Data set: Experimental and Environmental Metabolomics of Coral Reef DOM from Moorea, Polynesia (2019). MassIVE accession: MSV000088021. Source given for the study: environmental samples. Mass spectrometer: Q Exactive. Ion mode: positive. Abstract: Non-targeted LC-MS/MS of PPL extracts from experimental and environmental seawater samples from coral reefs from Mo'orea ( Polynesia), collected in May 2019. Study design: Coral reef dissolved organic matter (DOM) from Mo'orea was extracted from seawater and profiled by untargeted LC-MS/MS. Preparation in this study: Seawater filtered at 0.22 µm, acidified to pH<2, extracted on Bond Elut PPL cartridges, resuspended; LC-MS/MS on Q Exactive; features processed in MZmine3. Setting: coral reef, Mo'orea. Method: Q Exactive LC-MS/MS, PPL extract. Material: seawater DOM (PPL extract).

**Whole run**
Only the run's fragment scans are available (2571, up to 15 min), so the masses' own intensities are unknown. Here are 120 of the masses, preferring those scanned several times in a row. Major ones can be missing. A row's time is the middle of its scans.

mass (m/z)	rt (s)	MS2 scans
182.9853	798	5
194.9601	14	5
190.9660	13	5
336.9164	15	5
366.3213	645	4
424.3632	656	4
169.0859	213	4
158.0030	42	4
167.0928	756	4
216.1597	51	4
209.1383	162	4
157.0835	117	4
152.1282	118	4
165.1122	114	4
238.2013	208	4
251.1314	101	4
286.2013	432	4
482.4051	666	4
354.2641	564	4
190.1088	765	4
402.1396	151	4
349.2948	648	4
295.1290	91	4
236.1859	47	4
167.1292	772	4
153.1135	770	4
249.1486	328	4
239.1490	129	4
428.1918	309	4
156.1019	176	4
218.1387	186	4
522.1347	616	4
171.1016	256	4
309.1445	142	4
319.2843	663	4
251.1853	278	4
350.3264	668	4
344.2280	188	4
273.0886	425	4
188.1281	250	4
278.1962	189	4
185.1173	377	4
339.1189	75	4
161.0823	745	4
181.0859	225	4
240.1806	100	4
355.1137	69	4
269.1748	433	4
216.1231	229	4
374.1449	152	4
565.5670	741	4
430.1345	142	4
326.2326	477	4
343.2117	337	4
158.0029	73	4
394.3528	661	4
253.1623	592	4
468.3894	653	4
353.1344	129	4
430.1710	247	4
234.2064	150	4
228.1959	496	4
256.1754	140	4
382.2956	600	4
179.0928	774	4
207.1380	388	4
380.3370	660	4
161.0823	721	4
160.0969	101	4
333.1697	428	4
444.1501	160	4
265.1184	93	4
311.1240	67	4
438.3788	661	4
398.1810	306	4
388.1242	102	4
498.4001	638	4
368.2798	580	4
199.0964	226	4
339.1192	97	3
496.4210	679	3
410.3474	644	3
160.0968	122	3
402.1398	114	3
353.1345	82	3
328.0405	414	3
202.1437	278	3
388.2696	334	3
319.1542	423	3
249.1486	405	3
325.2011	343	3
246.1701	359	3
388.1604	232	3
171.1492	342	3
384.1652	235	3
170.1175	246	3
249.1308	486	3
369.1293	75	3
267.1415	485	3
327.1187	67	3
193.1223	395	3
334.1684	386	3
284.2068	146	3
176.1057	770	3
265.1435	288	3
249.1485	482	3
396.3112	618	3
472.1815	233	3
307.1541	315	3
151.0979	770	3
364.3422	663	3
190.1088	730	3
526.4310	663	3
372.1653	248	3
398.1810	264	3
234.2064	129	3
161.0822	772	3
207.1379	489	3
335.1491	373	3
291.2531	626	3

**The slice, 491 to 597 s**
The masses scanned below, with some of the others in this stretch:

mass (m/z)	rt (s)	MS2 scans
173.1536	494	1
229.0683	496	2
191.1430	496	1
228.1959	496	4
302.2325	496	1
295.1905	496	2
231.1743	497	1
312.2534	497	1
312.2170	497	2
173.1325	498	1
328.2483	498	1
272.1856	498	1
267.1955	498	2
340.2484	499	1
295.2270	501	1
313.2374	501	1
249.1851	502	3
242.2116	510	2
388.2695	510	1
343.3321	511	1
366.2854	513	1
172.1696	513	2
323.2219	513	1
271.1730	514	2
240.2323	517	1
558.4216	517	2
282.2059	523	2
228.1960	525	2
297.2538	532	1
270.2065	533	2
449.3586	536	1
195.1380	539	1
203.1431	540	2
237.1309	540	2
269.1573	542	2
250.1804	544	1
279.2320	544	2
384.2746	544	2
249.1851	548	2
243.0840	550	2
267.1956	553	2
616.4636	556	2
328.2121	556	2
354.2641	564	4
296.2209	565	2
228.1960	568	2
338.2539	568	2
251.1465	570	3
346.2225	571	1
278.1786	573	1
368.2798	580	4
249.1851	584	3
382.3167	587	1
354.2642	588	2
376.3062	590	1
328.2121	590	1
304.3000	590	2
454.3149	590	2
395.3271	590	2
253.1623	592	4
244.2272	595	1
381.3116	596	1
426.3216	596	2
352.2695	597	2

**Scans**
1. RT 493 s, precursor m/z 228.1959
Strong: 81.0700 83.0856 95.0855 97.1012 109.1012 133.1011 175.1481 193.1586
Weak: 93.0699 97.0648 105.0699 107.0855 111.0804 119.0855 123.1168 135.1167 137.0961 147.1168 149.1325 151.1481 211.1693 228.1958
Fragment formulas: 175.1481 C13H19+, 95.0855 C7H11+. Ion formula C13H26NO2+; adduct and structure open. Class: Fatty Acyls.

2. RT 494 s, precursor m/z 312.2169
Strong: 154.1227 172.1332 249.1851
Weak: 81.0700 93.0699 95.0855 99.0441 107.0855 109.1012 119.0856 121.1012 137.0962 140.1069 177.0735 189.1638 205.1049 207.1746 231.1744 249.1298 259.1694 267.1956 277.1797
Ion formula C17H30NO4+; adduct and structure open.

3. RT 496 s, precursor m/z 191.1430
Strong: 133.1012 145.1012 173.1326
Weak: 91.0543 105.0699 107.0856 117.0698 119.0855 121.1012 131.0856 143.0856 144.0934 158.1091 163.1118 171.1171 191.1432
Ion formula C13H19O+; adduct and structure open.

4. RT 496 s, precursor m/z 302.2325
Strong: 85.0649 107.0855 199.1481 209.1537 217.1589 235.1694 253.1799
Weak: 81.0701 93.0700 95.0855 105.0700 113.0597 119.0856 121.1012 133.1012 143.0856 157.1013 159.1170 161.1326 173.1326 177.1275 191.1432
Fragment formulas: 253.1799 C15H25O3+, 235.1694 C15H23O2+. Ion formula C16H32NO4+; adduct and structure open.

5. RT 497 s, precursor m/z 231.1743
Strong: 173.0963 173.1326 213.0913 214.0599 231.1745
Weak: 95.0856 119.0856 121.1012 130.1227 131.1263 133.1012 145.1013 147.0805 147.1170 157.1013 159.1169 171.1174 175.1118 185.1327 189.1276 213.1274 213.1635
Fragments: 173.1326 C13H17+, 173.0963 C12H13O+, 171.1174 C13H15+, 147.0805 C10H11O+. Ion formula C16H23O+; adduct and structure open.

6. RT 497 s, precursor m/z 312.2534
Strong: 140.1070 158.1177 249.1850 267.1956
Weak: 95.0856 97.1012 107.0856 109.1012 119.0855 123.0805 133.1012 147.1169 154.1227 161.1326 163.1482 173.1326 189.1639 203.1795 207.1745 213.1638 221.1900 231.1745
Fragments: 249.1850 C16H25O2+, 158.1177 C8H16NO2+. Ion formula C18H34NO3+; adduct and structure open.

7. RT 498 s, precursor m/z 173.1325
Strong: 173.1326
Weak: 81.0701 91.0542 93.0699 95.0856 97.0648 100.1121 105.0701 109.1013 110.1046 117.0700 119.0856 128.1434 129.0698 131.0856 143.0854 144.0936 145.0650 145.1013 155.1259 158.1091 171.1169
Ion formula C13H17+; adduct and structure open.

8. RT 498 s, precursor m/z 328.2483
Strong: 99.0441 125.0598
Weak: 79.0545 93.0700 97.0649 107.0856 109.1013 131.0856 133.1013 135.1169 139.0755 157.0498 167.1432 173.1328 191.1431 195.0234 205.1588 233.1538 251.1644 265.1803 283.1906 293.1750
Ion formula C18H34NO4+; adduct and structure open. This scan alone may not settle the call.

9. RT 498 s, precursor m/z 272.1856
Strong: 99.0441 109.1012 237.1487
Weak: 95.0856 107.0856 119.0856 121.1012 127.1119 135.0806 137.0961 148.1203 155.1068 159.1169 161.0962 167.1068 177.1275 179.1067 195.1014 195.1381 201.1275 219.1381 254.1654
Fragments: 237.1487 C14H21O3+, 179.1067 C11H15O2+, 109.1012 C8H13+, 99.0441 C5H7O2+. Ion formula C14H26NO4+; adduct and structure open.

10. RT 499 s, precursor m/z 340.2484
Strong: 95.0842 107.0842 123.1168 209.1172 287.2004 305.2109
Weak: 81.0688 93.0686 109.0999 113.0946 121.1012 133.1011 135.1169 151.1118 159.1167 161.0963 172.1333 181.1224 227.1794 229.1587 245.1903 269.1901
Assigned ions: 305.2109 C19H29O3+, 287.2004 C19H27O2+, 209.1172 C12H17O3+, 172.1333 C9H18NO2+, 135.1169 C10H15+, 123.1168 C9H15+. Ion C19H34NO4+, likely [M+NH4]+ of C19H30O4; structure open.

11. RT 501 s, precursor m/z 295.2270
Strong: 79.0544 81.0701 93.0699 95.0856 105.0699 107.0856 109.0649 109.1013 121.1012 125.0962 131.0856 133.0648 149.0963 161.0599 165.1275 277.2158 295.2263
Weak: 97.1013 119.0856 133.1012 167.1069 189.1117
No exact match. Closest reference: FA 18:3;O2 ([M+H-H2O]+ 293.2111), shifted by +2.0157 (+H2). That gives C18H31O3+. Treat the relationship as a lead only.

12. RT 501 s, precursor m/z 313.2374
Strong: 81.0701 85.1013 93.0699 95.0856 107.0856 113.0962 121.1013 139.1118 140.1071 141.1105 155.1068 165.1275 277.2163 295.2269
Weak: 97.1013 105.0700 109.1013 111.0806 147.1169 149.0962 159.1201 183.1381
Ion formula C18H33O4+; adduct and structure open.
Ranked candidates for C18H32O4 [M+H]+:
  10,12-dioxooctadecanoic acid, CCCCCCC(=O)CC(=O)CCCCCCCCC(=O)O, p=0.13
  not listed, p=0.87

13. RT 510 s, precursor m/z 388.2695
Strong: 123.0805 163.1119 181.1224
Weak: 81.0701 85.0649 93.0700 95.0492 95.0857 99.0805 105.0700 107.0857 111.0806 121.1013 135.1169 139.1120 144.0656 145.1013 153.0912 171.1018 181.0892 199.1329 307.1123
Ion C20H38NO6+, likely [M+NH4]+ of C20H34O6; structure open.

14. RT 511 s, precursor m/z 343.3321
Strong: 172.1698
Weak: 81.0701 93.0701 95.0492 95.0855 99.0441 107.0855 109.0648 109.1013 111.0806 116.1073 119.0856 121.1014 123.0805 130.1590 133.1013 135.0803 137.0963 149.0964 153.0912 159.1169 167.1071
Ion formula C20H43N2O2+; adduct and structure open.

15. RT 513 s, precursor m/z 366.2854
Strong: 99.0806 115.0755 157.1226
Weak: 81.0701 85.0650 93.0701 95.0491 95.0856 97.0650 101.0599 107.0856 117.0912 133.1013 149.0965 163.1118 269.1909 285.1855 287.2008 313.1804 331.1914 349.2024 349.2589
Assigned ions: 349.2589 C18H37O6+, 157.1226 C9H17O2+, 115.0755 C6H11O2+, 101.0599 C5H9O2+, 99.0806 C6H11O+, 81.0701 C6H9+. Ion C18H40NO6+, likely [M+NH4]+ of C18H36O6; structure open.

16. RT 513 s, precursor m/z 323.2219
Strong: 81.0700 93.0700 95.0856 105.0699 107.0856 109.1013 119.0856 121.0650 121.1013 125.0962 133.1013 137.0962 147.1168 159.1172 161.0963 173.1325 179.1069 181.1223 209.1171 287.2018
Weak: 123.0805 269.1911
Neutral losses: 2 H2O to 287.2018, 3 H2O to 269.1911. Ion C19H31O4+, likely [M+H]+ of C19H30O4; structure open.

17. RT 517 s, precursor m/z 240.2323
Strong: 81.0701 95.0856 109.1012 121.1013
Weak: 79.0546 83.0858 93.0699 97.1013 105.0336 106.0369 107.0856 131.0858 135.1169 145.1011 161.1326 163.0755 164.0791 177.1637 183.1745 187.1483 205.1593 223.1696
Low-mass fragments fit 109.1012 C8H13+, 97.1013 C7H13+, 95.0856 C7H11+, 83.0858 C6H11+, 81.0701 C6H9+. Ranked ion formulas (unconfirmed): C15H30NO+, score 0.60.

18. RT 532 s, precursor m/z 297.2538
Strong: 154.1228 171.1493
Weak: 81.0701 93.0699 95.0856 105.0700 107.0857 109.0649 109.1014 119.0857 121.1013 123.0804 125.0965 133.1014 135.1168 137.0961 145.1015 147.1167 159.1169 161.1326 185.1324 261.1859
[M+H]+ of C17H32N2O2; a weak lead is 2-(N-butylpropionamido)-N-cyclohexylbutanamide, CCCCN(C(=O)CC)C(CC)C(=O)NC1CCCCC1 or something close to it. This scan alone may not settle the call.
Ranked candidates for C17H32N2O2 [M+H]+:
  2-(N-butylpropionamido)-N-cyclohexylbutanamide, CCCCN(C(=O)CC)C(CC)C(=O)NC1CCCCC1, p=0.11
  not listed, p=0.89

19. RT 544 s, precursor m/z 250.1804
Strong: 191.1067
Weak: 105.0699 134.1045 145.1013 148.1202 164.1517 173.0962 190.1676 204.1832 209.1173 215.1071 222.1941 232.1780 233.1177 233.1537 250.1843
Neutral losses: C3H9N to 191.1067. Ion C15H24NO2+, likely [M+NH4]+ of C15H20O2; structure open.

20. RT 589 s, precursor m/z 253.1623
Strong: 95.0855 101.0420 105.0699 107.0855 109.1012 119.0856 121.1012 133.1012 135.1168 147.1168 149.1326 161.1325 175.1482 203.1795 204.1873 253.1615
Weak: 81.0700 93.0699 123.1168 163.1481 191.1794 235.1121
Assigned ions: 203.1795 C15H23+, 101.0420 C5H9S+. Ion formula probably C15H25OS+.

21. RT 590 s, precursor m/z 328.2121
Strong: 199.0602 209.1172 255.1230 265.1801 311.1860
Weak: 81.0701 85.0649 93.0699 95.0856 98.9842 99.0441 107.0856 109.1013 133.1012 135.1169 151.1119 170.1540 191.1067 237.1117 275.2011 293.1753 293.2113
Peaks explained: 311.1860 C17H27O5+, 265.1801 C16H25O3+, 255.1230 C13H19O5+. Ion formula C17H30NO5+; adduct and structure open.

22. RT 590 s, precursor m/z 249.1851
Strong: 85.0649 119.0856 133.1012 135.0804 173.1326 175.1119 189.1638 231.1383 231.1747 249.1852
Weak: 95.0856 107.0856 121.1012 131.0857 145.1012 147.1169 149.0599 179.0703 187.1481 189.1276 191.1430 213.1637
Fragments: 231.1747 C16H23O+, 189.1638 C14H21+, 173.1326 C13H17+, 85.0649 C5H9O+. Ion formula C16H25O2+; adduct and structure open.

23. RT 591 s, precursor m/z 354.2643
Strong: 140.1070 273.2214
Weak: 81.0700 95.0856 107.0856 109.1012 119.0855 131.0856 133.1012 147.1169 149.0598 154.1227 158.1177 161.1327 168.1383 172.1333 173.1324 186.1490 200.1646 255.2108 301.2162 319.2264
Ion formula C20H36NO4+; adduct and structure open.

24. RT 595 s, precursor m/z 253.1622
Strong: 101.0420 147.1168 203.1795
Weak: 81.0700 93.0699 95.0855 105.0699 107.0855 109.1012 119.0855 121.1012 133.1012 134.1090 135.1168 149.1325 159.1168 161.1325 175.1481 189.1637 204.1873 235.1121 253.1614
Fragments: 203.1795 C15H23+, 147.1168 C11H15+. Ion formula probably C15H25OS+.

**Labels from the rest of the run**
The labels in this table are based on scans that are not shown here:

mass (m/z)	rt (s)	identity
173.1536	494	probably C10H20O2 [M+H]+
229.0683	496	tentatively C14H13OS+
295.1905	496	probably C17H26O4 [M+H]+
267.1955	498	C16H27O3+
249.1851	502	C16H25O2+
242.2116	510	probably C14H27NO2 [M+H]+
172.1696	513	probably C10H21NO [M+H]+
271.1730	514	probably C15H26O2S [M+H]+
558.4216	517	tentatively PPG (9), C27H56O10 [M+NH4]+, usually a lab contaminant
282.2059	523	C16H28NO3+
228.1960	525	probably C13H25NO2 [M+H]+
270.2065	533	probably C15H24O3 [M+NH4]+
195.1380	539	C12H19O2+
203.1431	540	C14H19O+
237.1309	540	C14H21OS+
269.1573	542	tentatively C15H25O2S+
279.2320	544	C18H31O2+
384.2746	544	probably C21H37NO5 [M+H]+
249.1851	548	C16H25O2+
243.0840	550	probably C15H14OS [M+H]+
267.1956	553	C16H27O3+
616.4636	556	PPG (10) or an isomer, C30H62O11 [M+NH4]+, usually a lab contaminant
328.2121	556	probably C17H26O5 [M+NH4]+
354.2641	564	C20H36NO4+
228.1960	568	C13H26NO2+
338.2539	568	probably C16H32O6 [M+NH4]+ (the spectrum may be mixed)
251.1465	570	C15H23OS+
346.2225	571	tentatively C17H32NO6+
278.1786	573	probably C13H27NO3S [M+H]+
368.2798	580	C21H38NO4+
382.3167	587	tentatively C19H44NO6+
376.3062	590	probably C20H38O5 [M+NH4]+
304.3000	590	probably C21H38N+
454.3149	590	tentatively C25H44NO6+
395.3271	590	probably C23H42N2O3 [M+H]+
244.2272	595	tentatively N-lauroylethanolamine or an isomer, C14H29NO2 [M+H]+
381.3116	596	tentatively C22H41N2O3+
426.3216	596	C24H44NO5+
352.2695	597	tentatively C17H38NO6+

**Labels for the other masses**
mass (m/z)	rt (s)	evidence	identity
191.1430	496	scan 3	C13H19O+
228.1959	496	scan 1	C13H26NO2+
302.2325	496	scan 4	C16H32NO4+
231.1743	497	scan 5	C16H23O+
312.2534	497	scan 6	C18H34NO3+
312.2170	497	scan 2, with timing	probably [M+NH4]+ of the molecule that gives 295.1905 (C17H26O4)
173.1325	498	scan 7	C13H17+
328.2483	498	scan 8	probably C18H34NO4+
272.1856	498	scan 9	C14H26NO4+
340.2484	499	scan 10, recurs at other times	probably C19H30O4 [M+NH4]+ (perhaps background, or a peak's tail)
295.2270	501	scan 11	C18H31O3+
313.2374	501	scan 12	C18H33O4+
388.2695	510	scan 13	probably C20H34O6 [M+NH4]+
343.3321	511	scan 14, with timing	probably [2M+H]+ of the molecule that gives 172.1696 (C10H21NO)
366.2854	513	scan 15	probably C18H36O6 [M+NH4]+
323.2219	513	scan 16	probably C19H30O4 [M+H]+
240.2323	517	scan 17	not assigned
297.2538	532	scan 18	tentatively 2-(N-butylpropionamido)-N-cyclohexylbutanamide or an isomer, C17H32N2O2 [M+H]+
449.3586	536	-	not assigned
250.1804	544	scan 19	probably C15H20O2 [M+NH4]+
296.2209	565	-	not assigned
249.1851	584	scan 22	C16H25O2+
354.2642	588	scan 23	C20H36NO4+
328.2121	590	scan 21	C17H30NO5+
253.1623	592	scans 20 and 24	tentatively C15H25OS+

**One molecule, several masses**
- At 496 s, 2 masses probably come from one molecule, C17H26O4: 295.1905 [M+H]+ and 312.2170 [M+NH4]+.
- At 513 s, 2 masses probably come from one molecule, C10H21NO: 172.1696 [M+H]+ and 343.3321 [2M+H]+.